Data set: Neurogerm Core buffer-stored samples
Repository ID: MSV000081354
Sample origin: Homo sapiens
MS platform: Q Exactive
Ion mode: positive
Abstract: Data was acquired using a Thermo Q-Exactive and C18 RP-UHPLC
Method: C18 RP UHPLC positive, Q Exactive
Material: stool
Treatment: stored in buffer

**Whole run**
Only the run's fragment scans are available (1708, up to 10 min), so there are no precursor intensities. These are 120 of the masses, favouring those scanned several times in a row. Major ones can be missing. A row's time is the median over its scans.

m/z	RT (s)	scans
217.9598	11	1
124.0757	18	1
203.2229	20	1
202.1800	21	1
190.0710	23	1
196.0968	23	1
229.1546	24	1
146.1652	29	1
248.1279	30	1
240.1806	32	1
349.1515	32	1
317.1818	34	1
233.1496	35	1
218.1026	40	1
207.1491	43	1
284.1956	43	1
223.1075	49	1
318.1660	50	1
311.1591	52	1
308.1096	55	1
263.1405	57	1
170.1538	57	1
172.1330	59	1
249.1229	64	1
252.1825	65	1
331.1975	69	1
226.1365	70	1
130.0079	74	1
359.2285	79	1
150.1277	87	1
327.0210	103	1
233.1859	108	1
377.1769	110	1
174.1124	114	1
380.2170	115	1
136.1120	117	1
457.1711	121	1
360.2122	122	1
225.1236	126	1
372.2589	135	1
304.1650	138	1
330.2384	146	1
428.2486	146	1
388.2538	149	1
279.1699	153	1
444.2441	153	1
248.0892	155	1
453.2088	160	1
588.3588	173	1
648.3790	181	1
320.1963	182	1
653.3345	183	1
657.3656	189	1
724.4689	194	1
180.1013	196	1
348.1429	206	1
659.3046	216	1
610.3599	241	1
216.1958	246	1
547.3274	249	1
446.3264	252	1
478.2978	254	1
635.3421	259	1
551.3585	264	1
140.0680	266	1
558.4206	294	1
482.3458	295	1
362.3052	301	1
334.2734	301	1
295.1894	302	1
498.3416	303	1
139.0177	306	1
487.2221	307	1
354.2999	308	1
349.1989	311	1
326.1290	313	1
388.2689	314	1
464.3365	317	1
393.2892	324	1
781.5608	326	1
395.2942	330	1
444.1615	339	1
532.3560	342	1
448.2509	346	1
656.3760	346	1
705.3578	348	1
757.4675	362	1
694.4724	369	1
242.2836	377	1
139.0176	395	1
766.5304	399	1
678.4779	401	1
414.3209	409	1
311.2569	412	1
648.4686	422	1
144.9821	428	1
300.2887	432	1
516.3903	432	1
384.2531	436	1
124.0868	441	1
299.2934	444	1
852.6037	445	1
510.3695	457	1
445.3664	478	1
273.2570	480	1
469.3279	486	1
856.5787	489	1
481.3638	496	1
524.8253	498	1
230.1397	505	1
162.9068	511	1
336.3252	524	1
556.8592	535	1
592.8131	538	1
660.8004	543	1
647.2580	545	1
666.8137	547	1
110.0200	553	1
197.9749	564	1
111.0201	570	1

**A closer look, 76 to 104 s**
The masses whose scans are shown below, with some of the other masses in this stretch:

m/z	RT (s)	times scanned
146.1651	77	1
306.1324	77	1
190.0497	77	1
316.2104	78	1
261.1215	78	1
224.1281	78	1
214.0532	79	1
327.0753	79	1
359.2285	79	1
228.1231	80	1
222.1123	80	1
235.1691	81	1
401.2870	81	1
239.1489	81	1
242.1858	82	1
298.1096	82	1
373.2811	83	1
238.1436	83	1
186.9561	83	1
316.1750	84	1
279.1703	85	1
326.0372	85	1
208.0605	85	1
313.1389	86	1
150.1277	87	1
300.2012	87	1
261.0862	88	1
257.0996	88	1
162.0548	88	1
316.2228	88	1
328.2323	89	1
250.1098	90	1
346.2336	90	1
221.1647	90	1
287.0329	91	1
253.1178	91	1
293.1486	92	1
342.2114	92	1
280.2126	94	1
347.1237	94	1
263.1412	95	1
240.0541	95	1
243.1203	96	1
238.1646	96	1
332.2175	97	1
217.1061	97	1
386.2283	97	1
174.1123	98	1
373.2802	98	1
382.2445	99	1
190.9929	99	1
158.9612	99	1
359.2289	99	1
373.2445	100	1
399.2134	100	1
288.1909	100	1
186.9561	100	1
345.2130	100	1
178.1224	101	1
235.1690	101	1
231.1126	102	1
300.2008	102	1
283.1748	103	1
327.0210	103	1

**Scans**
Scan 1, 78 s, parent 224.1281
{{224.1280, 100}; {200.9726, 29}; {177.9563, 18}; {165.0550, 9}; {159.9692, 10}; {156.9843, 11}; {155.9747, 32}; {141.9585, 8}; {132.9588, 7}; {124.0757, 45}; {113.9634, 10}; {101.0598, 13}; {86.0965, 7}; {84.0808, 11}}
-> The ion is C12H18NO3+. This scan alone may not settle the call.

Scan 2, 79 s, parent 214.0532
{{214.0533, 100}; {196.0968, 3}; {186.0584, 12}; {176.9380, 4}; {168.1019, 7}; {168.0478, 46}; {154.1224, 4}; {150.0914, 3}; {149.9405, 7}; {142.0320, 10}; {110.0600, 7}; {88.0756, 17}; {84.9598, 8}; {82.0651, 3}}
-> Losses from the precursor: CO to 186.0584, CH2O2 to 168.0478. Ranked ion formulas (unconfirmed): C9H12NO3S+, score 0.82. Top candidate: [M+H]+ of C9H11NO3S. Under C9H12NO3S+: fragments: 186.0584 C8H12NO2S+, 168.0478 C8H10NOS+, 150.0914 C9H12NO+, 142.0320 C6H8NOS+, 110.0600 C6H8NO+, 82.0651 C5H8N+.

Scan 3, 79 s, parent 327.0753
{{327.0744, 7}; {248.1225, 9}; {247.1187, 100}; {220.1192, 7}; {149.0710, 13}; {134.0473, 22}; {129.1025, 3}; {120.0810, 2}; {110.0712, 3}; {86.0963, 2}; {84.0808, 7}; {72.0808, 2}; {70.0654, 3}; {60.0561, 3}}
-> Best ion formula, uncertain: C12H15N4O5S+.
Peaks:
- 84.0808 = C5H10N+
- 134.0473 = C7H6N2O+•
- 149.0710 = C8H9N2O+
- 247.1187 = C12H15N4O2+ (loss of SO3)
- 327.0744 = precursor

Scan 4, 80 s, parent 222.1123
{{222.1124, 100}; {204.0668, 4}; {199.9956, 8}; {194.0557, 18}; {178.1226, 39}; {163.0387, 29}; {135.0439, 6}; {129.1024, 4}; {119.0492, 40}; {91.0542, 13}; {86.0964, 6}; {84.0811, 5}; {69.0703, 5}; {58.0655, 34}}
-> The ion is C12H16NO3+.
Peaks:
- 58.0655 = C3H8N+
- 69.0703 = C5H9+
- 84.0811 = C5H10N+
- 86.0964 = C5H12N+
- 91.0542 = C7H7+
- 119.0492 = C8H7O+
- 135.0439 = C8H7O2+ (loss of C4H9NO)
- 163.0387 = C9H7O3+ (loss of C3H9N)
- 178.1226 = C11H16NO+ (loss of CO2)
- 222.1124 = precursor
Structure candidates for C12H16NO3 [M]+, most likely first:
- 9% C[N+](C)(C)CC(=O)c1ccc(C(=O)O)cc1 (in silico)
- 7% C[N+](C)(C)C(C(=O)O)C(=O)c1ccccc1 (in silico)
- 84% none of these

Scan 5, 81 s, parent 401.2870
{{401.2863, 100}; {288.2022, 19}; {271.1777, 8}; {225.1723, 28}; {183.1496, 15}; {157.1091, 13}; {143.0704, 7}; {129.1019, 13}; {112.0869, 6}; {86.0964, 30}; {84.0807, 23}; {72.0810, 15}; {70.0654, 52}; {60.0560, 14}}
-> Ion C18H37N6O4+, likely [M+H]+ of C18H36N6O4; structure open. Class: Polypeptides.
Peaks:
- 70.0654 = C4H8N+
- 72.0810 = C4H10N+
- 84.0807 = C5H10N+
- 86.0964 = C5H12N+
- 112.0869 = C5H10N3+
- 129.1019 = C6H13N2O+
- 143.0704 = C7H11O3+
- 157.1091 = C6H13N4O+
- 183.1496 = C10H19N2O+
- 288.2022 = C12H26N5O3+
- 401.2863 = precursor
Structure candidates for C18H36N6O4 [M+H]+, most likely first:
- 8% Arg-Ile-Ile, CCC(C)C(NC(=O)C(NC(=O)C(N)CCCN=C(N)N)C(C)CC)C(=O)O
- 4% Arg-Ile-Leu, CCC(C)C(NC(=O)C(N)CCCN=C(N)N)C(=O)NC(CC(C)C)C(=O)O
- 4% Arg-Leu-Ile, CCC(C)C(NC(=O)C(CC(C)C)NC(=O)C(N)CCCN=C(N)N)C(=O)O
- 84% none of these

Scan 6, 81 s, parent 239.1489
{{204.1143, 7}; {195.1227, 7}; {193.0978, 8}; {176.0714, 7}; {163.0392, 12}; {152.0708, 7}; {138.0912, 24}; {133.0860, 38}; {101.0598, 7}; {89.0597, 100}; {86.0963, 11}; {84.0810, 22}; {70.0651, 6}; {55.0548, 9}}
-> Low-mass fragments fit 152.0708 C8H10NO2+, 133.0860 C6H13O3+, 89.0597 C4H9O2+, 86.0963 C5H12N+, 84.0810 C5H10N+, 70.0651 C4H8N+, 55.0548 C4H7+. Commonly read as 133.0860 (polyethylene glycol unit), 89.0597 (polyethylene glycol unit), 84.0810 (lysine or pipecolate immonium), though other structures fit.

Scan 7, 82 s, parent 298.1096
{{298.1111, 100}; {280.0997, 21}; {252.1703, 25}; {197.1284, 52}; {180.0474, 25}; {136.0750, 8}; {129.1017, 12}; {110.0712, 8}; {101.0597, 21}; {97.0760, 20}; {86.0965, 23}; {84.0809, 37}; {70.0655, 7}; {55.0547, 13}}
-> Losses from the precursor: H2O to 280.0997. Low-mass fragments fit 101.0597 C5H9O2+, 97.0760 C5H9N2+, 86.0965 C5H12N+, 84.0809 C5H10N+, 70.0655 C4H8N+, 55.0547 C4H7+. Commonly read as 86.0965 (leucine or isoleucine immonium), 84.0809 (lysine or pipecolate immonium), though other structures fit.

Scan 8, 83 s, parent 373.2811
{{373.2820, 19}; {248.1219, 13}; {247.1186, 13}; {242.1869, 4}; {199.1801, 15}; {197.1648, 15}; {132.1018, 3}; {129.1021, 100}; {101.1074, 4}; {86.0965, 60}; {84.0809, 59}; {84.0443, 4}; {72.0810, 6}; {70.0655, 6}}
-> Tentatively Lys-Ile-Leu, CCC(C)C(NC(=O)C(N)CCCCN)C(=O)NC(CC(C)C)C(=O)O or a related isomer (C18H36N4O4, [M+H]+). Class: Polypeptides.
Peaks:
- 70.0655 = C4H8N+
- 72.0810 = C4H10N+
- 84.0443 = C4H6NO+
- 84.0809 = C5H10N+
- 86.0965 = C5H12N+
- 129.1021 = C6H13N2O+
- 197.1648 = C11H21N2O+
- 199.1801 = C11H23N2O+
- 242.1869 = C12H24N3O2+
- 373.2820 = precursor

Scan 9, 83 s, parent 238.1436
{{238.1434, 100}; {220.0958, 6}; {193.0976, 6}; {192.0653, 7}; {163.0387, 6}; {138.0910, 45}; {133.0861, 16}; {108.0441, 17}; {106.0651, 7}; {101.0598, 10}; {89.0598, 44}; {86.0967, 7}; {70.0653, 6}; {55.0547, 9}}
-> Best ion formula, uncertain: C13H20NO3+.
Peaks:
- 55.0547 = C4H7+
- 70.0653 = C4H8N+
- 86.0967 = C5H12N+
- 101.0598 = C5H9O2+
- 106.0651 = C7H8N+
- 108.0441 = C6H6NO+
- 138.0910 = C8H12NO+
- 238.1434 = precursor

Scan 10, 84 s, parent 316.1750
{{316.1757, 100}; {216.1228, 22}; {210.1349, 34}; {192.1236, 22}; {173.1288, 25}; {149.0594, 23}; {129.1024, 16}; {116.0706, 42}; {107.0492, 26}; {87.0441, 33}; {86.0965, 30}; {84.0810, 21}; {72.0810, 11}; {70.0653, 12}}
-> Best ion formula, uncertain: C15H26NO6+. This scan alone may not settle the call.
Peaks:
- 70.0653 = C4H8N+
- 72.0810 = C4H10N+
- 84.0810 = C5H10N+
- 86.0965 = C5H12N+
- 87.0441 = C4H7O2+
- 107.0492 = C7H7O+
- 116.0706 = C5H10NO2+
- 149.0594 = C9H9O2+
- 192.1236 = C8H18NO4+
- 216.1228 = C10H18NO4+
- 316.1757 = precursor

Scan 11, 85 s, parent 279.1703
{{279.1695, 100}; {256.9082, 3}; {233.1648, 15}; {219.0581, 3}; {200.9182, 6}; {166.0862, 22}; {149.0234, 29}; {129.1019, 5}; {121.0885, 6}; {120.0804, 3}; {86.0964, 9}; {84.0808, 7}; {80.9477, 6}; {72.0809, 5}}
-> Best ion formula, uncertain: C15H23N2O3+.
Peaks:
- 72.0809 = C4H10N+
- 84.0808 = C5H10N+
- 86.0964 = C5H12N+
- 120.0804 = C8H10N+
- 121.0885 = C8H11N+•
- 129.1019 = C6H13N2O+
- 149.0234 = C8H5O3+
- 166.0862 = C9H12NO2+
- 233.1648 = C14H21N2O+ (loss of CH2O2)
- 279.1695 = precursor

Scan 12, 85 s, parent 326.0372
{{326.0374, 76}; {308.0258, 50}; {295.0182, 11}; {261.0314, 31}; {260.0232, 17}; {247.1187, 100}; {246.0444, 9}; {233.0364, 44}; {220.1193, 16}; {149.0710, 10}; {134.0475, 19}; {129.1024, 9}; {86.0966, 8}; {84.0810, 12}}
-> The ion is C11H12N5O3S2+. This scan alone may not settle the call.
Peaks:
- 134.0475 = C7H6N2O+•
- 149.0710 = C8H9N2O+
- 233.0364 = C9H7N5OS+•
- 246.0444 = C10H8N5OS+ (loss of CH4O2S)
- 260.0232 = C10H6N5O2S+
- 261.0314 = C10H7N5O2S+•
- 295.0182 = C10H9N5O2S2+•
- 308.0258 = C11H10N5O2S2+ (loss of H2O)
- 326.0374 = precursor

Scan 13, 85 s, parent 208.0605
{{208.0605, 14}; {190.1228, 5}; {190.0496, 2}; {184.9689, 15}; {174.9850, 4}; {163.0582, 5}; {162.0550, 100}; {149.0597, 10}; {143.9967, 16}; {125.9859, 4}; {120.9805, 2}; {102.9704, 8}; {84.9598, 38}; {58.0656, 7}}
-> Likely calcium adduct ion: CaC4H14N3O4+.

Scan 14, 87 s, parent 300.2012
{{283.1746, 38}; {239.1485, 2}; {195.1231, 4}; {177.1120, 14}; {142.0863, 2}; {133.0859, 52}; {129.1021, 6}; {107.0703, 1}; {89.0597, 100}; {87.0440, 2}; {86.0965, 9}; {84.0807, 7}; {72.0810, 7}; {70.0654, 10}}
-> [M+NH4]+ of C12H26O7: Hexaethylene glycol, OCCOCCOCCOCCOCCOCCO. Class: Organooxygen compounds.
Peaks:
- 89.0597 = C4H9O2+ (piece *CCOCCO)
- 133.0859 = C6H13O3+ (piece *CCOCCOCCO)
- 283.1746 = C12H27O7+ (loss of NH3)
Structure candidates for C12H26O7 [M+NH4]+, most likely first:
- 92% Hexaethylene glycol, OCCOCCOCCOCCOCCOCCO
- 8% none of these

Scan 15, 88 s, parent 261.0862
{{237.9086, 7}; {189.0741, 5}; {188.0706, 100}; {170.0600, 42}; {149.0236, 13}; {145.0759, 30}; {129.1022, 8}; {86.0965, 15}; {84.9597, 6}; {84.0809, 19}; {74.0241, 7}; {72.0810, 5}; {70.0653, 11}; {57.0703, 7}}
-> [M+H]+ of C13H12N2O4; best candidate, uncertain: O=C(O)C1Cc2c([nH]c3ccccc23)C(C(=O)O)N1.
Peaks:
- 70.0653 = C4H8N+
- 74.0241 = C2H4NO2+
- 145.0759 = C9H9N2+
- 149.0236 = C8H5O3+
- 170.0600 = C11H8NO+ (loss of C2H5NO3)
- 188.0706 = C11H10NO2+ (loss of C2H3NO2)
Structure candidates for C13H12N2O4 [M+H]+, most likely first:
- 69% O=C(O)C1Cc2c([nH]c3ccccc23)C(C(=O)O)N1
- 31% none of these

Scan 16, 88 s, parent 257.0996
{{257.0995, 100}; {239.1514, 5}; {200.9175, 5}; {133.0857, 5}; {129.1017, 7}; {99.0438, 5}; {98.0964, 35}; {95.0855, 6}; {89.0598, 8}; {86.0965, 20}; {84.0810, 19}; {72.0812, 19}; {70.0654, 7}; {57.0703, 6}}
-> Low-mass fragments fit 98.0964 C6H12N+, 95.0855 C7H11+, 89.0598 C4H9O2+, 86.0965 C5H12N+, 84.0810 C5H10N+, 72.0812 C4H10N+, 70.0654 C4H8N+, 57.0703 C4H9+. Commonly read as 89.0598 (polyethylene glycol unit), 86.0965 (leucine or isoleucine immonium), 84.0810 (lysine or pipecolate immonium), though other structures fit.

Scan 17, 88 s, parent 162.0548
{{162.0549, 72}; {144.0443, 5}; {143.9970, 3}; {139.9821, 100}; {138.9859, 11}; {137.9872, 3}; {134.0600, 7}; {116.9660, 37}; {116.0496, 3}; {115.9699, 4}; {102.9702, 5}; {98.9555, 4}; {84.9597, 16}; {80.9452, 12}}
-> Likely magnesium adduct ion: MgC3H12N3OS+.

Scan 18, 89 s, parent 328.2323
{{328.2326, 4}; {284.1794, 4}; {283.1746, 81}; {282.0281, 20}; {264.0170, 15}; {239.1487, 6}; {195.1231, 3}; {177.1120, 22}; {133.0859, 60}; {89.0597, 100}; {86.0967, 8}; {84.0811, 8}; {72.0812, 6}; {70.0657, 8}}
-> [M+NH4]+ of C14H30O7; best candidate, uncertain: CCOCCOCCOCCOCCOCCOCCO. Class: Organooxygen compounds.
Peaks:
- 89.0597 = C4H9O2+
- 133.0859 = C6H13O3+
- 177.1120 = C8H17O4+
- 239.1487 = C10H23O6+ (loss of C4H11NO)
- 283.1746 = C12H27O7+ (loss of C2H7N)
- 328.2326 = precursor
Structure candidates for C14H30O7 [M+NH4]+, most likely first:
- 60% CCOCCOCCOCCOCCOCCOCCO
- 40% none of these

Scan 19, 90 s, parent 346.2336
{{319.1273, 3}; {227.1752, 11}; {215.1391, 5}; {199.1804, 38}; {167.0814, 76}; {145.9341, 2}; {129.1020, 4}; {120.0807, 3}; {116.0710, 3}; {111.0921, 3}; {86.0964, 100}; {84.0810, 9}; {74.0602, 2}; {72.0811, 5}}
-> Ion C16H32N3O5+, likely [M+H]+ of C16H31N3O5; structure open. Class: Polypeptides. This scan alone may not settle the call.
Peaks:
- 72.0811 = C4H10N+
- 84.0810 = C5H10N+
- 86.0964 = C5H12N+
- 167.0814 = C8H11N2O2+
- 199.1804 = C11H23N2O+
- 215.1391 = C10H19N2O3+
- 227.1752 = C12H23N2O2+

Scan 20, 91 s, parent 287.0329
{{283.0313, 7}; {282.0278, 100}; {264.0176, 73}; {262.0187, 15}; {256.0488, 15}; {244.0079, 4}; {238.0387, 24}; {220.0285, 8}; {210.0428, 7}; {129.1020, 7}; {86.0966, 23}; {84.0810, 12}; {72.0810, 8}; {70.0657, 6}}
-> Low-mass fragments fit 86.0966 C5H12N+, 84.0810 C5H10N+, 72.0810 C4H10N+, 70.0657 C4H8N+. Commonly read as 86.0966 (leucine or isoleucine immonium), though other structures fit.

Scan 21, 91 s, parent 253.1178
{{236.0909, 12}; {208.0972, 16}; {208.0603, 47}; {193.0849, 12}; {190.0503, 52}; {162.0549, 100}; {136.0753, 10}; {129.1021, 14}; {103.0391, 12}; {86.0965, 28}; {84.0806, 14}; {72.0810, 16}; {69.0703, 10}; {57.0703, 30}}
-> Best ion formula, uncertain: C12H17N2O4+. This scan alone may not settle the call.
Peaks:
- 57.0703 = C4H9+
- 69.0703 = C5H9+
- 72.0810 = C4H10N+
- 84.0806 = C5H10N+
- 86.0965 = C5H12N+
- 103.0391 = C4H7O3+
- 129.1021 = C6H13N2O+
- 136.0753 = C8H10NO+
- 162.0549 = C9H8NO2+ (loss of C3H9NO2)
- 190.0503 = C10H8NO3+
- 193.0849 = C11H13O3+ (loss of CH4N2O)
- 208.0603 = C10H10NO4+ (loss of C2H7N)
- 208.0972 = C11H14NO3+ (loss of CH3NO)
- 236.0909 = C12H14NO4+ (loss of NH3)

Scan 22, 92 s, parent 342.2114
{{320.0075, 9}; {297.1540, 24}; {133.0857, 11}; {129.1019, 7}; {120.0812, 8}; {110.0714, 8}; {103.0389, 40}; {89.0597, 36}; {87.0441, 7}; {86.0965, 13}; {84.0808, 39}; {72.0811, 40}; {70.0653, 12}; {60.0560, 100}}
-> Best ion formula, uncertain: C14H32NO8+. This scan alone may not settle the call.
Peaks:
- 87.0441 = C4H7O2+
- 89.0597 = C4H9O2+
- 103.0389 = C4H7O3+
- 133.0857 = C6H13O3+
- 297.1540 = C12H25O8+ (loss of C2H7N)

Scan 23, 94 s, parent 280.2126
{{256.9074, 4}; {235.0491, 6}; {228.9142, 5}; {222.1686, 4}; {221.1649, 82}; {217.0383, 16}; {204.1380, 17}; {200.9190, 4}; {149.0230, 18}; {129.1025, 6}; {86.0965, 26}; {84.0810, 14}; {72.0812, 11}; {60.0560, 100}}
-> Low-mass fragments fit 129.1025 C6H13N2O+, 86.0965 C5H12N+, 72.0812 C4H10N+. Commonly read as 86.0965 (leucine or isoleucine immonium), though other structures fit. Ranked ion formulas (unconfirmed): C14H26N5O+, score 0.17.

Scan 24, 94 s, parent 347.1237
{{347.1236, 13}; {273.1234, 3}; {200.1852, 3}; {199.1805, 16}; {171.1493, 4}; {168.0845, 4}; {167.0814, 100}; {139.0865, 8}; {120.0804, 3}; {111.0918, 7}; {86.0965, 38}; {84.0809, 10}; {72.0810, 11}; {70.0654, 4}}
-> Best ion formula, uncertain: C17H19N2O6+. The call may need more than this one scan.
Peaks:
- 70.0654 = C4H8N+
- 72.0810 = C4H10N+
- 84.0809 = C5H10N+
- 86.0965 = C5H12N+
- 111.0918 = C6H11N2+
- 139.0865 = C7H11N2O+
- 167.0814 = C8H11N2O2+
- 347.1236 = precursor

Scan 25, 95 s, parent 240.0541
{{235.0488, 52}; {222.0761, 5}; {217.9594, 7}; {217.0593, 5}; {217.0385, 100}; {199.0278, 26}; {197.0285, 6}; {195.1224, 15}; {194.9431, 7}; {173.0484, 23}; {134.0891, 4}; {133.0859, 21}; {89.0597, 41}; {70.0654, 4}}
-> Reads as metal adduct ion.

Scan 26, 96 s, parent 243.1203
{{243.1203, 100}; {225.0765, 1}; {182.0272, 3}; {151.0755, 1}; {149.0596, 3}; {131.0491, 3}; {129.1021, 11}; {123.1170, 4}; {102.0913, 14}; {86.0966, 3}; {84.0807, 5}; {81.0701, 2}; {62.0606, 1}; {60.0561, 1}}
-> Low-mass fragments fit 102.0913 C5H12NO+, 86.0966 C5H12N+, 84.0807 C5H10N+, 81.0701 C6H9+, 62.0606 C2H8NO+. Commonly read as 86.0966 (leucine or isoleucine immonium), 84.0807 (lysine or pipecolate immonium), though other structures fit.

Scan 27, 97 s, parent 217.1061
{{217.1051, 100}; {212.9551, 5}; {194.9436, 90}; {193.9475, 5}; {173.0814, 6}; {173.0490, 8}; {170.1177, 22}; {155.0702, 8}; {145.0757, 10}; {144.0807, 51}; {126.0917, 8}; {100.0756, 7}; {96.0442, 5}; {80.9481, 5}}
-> Low-mass fragments fit 155.0702 C8H11O3+, 145.0757 C9H9N2+, 126.0917 C7H12NO+.

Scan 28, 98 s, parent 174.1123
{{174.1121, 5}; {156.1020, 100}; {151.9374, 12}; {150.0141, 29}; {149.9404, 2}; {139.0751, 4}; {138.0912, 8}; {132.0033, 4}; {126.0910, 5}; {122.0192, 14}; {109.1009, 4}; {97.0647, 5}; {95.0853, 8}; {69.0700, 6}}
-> The ion is C8H16NO3+.
Peaks:
- 69.0700 = C5H9+
- 95.0853 = C7H11+ (loss of CH5NO3)
- 97.0647 = C6H9O+ (loss of C2H7NO2)
- 126.0910 = C7H12NO+ (loss of CH4O2)
- 138.0912 = C8H12NO+ (loss of 2 H2O)
- 139.0751 = C8H11O2+ (loss of H2O + NH3)
- 156.1020 = C8H14NO2+ (loss of H2O)
- 174.1121 = precursor

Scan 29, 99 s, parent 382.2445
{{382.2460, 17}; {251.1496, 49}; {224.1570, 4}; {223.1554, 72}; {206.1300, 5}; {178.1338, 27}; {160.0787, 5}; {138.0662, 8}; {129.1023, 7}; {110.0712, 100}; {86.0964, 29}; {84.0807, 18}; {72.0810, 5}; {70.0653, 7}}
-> Ion C18H32N5O4+, likely [M+H]+ of C18H31N5O4; structure open. Class: Polypeptides.
Peaks:
- 70.0653 = C4H8N+
- 72.0810 = C4H10N+
- 84.0807 = C5H10N+
- 86.0964 = C5H12N+
- 110.0712 = C5H8N3+
- 129.1023 = C6H13N2O+
- 138.0662 = C6H8N3O+
- 178.1338 = C10H16N3+
- 223.1554 = C11H19N4O+
- 251.1496 = C12H19N4O2+
- 382.2460 = precursor
Structure candidates for C18H31N5O4 [M+H]+, most likely first:
- 16% CC(C)CC(NC(=O)C(CC(C)C)NC(=O)C(N)Cc1cnc[nH]1)C(=O)O
- 8% CCC(C)C(NC(=O)C(CC(C)C)NC(=O)C(N)Cc1cnc[nH]1)C(=O)O
- 8% CCC(C)C(NC(=O)C(NC(=O)C(N)Cc1cnc[nH]1)C(C)CC)C(=O)O
- 6% CCC(C)C(NC(=O)C(N)Cc1cnc[nH]1)C(=O)NC(CC(C)C)C(=O)O
- 62% none of these

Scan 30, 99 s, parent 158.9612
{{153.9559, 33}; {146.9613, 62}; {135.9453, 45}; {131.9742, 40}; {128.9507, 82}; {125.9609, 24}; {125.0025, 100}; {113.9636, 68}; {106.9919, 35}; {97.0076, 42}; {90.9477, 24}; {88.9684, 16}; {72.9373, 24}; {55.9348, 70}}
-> Reads as inorganic or metal-containing ion.

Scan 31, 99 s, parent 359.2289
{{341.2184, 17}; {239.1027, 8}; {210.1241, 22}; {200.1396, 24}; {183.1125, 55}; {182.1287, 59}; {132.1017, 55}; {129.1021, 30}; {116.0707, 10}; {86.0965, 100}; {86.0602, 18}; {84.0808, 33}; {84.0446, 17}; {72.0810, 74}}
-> Tentatively Gln-Val-Leu, CC(C)CC(NC(=O)C(NC(=O)C(N)CCC(N)=O)C(C)C)C(=O)O or a related isomer (C16H30N4O5, [M+H]+).
Peaks:
- 72.0810 = C4H10N+
- 84.0446 = C4H6NO+
- 84.0808 = C5H10N+
- 86.0602 = C4H8NO+
- 86.0965 = C5H12N+
- 116.0707 = C5H10NO2+
- 129.1021 = C6H13N2O+
- 132.1017 = C6H14NO2+
- 182.1287 = C9H16N3O+
- 183.1125 = C9H15N2O2+
- 200.1396 = C9H18N3O2+
- 210.1241 = C10H16N3O2+
- 341.2184 = C16H29N4O4+ (loss of H2O)
Structure candidates for C16H30N4O5 [M+H]+, most likely first:
- 33% Gln-Val-Leu, CC(C)CC(NC(=O)C(NC(=O)C(N)CCC(N)=O)C(C)C)C(=O)O
- 12% Gln-Val-Ile, CCC(C)C(NC(=O)C(NC(=O)C(N)CCC(N)=O)C(C)C)C(=O)O
- 55% none of these

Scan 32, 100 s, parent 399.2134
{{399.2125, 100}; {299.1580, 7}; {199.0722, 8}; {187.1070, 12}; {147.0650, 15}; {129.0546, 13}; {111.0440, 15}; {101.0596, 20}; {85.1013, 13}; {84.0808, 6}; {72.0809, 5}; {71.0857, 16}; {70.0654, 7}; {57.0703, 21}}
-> Low-mass fragments fit 129.0546 C6H9O3+, 85.1013 C6H13+, 84.0808 C5H10N+, 72.0809 C4H10N+, 71.0857 C5H11+, 70.0654 C4H8N+, 57.0703 C4H9+. Commonly read as 84.0808 (lysine or pipecolate immonium), 70.0654 (proline immonium), though other structures fit.

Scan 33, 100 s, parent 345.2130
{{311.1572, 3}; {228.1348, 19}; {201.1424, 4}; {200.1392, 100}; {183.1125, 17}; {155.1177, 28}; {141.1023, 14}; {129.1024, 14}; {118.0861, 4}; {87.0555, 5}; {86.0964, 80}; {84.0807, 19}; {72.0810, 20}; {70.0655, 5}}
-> Tentatively Asn-Ile-Val, CCC(C)C(NC(=O)C(N)CC(N)=O)C(=O)NC(C(=O)O)C(C)C or a related isomer (C15H28N4O5, [M+H]+).
Peaks:
- 70.0655 = C4H8N+
- 72.0810 = C4H10N+
- 84.0807 = C5H10N+
- 86.0964 = C5H12N+
- 87.0555 = C3H7N2O+
- 118.0861 = C5H12NO2+
- 129.1024 = C6H13N2O+
- 141.1023 = C7H13N2O+
- 155.1177 = C8H15N2O+
- 183.1125 = C9H15N2O2+
- 200.1392 = C9H18N3O2+
- 228.1348 = C10H18N3O3+
Structure candidates for C15H28N4O5 [M+H]+, most likely first:
- 29% Asn-Ile-Val, CCC(C)C(NC(=O)C(N)CC(N)=O)C(=O)NC(C(=O)O)C(C)C
- 7% Asn-Leu-Val, CC(C)CC(NC(=O)C(N)CC(N)=O)C(=O)NC(C(=O)O)C(C)C
- 64% none of these

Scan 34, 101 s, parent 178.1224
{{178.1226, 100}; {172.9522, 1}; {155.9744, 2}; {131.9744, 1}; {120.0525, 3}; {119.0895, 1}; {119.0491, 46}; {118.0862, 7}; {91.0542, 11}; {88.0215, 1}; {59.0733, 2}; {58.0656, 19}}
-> The ion is C11H16NO+. Class: Benzene and substituted derivatives.
Peaks:
- 58.0656 = C3H8N+
- 91.0542 = C7H7+ (loss of C4H9NO)
- 119.0491 = C8H7O+ (loss of C3H9N)
- 178.1226 = precursor
Structure candidates for C11H16NO [M]+, most likely first:
- 18% (3-formylphenyl)methyl-trimethylazanium, C[N+](C)(C)Cc1cccc(C=O)c1
- 18% (2-formylphenyl)methyl-trimethylazanium, C[N+](C)(C)Cc1ccccc1C=O
- 16% trimethyl(phenacyl)azanium, C[N+](C)(C)CC(=O)c1ccccc1
- 4% (4-formylphenyl)methyl-trimethylazanium, C[N+](C)(C)Cc1ccc(C=O)cc1
- 44% none of these

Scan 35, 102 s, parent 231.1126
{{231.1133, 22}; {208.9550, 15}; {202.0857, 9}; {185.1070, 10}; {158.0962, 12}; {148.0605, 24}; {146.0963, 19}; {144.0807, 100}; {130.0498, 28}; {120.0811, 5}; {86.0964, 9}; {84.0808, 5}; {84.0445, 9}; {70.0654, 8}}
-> Tentatively Tetrahydroharman-3-carboxylic acid, CC1NC(C(=O)O)Cc2c1[nH]c1ccccc21 or a related isomer (C13H14N2O2, [M+H]+).
Peaks:
- 70.0654 = C4H8N+
- 84.0445 = C4H6NO+
- 84.0808 = C5H10N+
- 120.0811 = C8H10N+
- 144.0807 = C10H10N+ (loss of C3H5NO2)
- 146.0963 = C10H12N+ (loss of C3H3NO2)
- 158.0962 = C11H12N+ (loss of C2H3NO2)
- 185.1070 = C12H13N2+ (loss of CH2O2)
- 202.0857 = C12H12NO2+ (loss of CH3N)
- 231.1133 = precursor
Structure candidates for C13H14N2O2 [M+H]+, most likely first:
- 45% Tetrahydroharman-3-carboxylic acid, CC1NC(C(=O)O)Cc2c1[nH]c1ccccc21
- 4% CC1c2c([nH]c3ccccc23)CNC1C(=O)O
- 51% none of these

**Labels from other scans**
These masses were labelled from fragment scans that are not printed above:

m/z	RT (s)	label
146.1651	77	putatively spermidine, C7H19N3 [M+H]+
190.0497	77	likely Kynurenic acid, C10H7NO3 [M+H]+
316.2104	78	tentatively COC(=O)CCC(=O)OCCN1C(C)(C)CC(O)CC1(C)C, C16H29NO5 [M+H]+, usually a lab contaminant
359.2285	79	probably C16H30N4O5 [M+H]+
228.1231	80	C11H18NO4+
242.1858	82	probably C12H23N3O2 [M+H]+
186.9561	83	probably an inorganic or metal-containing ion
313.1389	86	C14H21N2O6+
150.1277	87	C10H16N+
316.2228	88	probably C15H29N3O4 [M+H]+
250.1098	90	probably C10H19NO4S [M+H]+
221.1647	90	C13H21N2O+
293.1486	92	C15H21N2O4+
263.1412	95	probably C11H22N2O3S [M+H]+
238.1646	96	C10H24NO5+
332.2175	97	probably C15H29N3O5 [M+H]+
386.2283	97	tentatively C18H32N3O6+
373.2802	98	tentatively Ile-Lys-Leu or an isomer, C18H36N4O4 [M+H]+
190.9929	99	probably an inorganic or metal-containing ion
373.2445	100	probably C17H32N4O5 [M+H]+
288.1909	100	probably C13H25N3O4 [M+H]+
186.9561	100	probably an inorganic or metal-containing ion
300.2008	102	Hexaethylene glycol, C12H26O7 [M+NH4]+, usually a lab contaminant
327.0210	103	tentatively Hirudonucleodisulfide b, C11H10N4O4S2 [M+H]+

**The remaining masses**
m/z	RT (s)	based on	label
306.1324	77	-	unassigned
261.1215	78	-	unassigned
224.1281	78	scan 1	probably C12H18NO3+
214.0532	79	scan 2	unassigned
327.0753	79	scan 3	tentatively C12H15N4O5S+
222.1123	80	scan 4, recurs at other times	C12H16NO3+ (perhaps background, or a peak's tail)
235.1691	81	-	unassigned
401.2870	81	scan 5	probably C18H36N6O4 [M+H]+
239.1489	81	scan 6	unassigned
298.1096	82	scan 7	unassigned
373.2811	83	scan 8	tentatively Lys-Ile-Leu or an isomer, C18H36N4O4 [M+H]+
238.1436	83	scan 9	tentatively C13H20NO3+
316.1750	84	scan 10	tentatively C15H26NO6+
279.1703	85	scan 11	tentatively C15H23N2O3+
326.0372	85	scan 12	probably C11H12N5O3S2+
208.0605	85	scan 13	probably a calcium adduct ion
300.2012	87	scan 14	Hexaethylene glycol, C12H26O7 [M+NH4]+, usually a lab contaminant
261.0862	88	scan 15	tentatively O=C(O)C1Cc2c([nH]c3ccccc23)C(C(=O)O)N1, C13H12N2O4 [M+H]+
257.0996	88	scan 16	unassigned
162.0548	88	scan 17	probably a magnesium adduct ion
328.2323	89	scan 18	tentatively CCOCCOCCOCCOCCOCCOCCO, C14H30O7 [M+NH4]+, usually a lab contaminant
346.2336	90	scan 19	probably C16H31N3O5 [M+H]+
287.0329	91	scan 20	unassigned
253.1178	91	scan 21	tentatively C12H17N2O4+
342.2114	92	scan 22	tentatively C14H32NO8+
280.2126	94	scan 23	unassigned
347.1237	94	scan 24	tentatively C17H19N2O6+
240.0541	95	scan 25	probably a metal adduct ion
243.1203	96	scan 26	unassigned
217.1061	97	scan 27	unassigned
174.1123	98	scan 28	C8H16NO3+
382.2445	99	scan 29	probably C18H31N5O4 [M+H]+
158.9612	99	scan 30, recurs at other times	probably an inorganic or metal-containing ion (perhaps background, or a peak's tail)
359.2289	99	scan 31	tentatively Gln-Val-Leu or an isomer, C16H30N4O5 [M+H]+
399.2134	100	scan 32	unassigned
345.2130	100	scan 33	tentatively Asn-Ile-Val or an isomer, C15H28N4O5 [M+H]+
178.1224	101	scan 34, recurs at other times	C11H16NO+ (perhaps background, or a peak's tail)
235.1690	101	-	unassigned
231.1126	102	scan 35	tentatively Tetrahydroharman-3-carboxylic acid or an isomer, C13H14N2O2 [M+H]+
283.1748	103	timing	probably [M+H]+ of the molecule that gives 300.2008 (Hexaethylene glycol), usually a lab contaminant

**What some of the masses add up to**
- At 102 s, 2 masses probably come from one molecule, Hexaethylene glycol (C12H26O7), usually a lab contaminant: 300.2008 [M+NH4]+ and 283.1748 [M+H]+.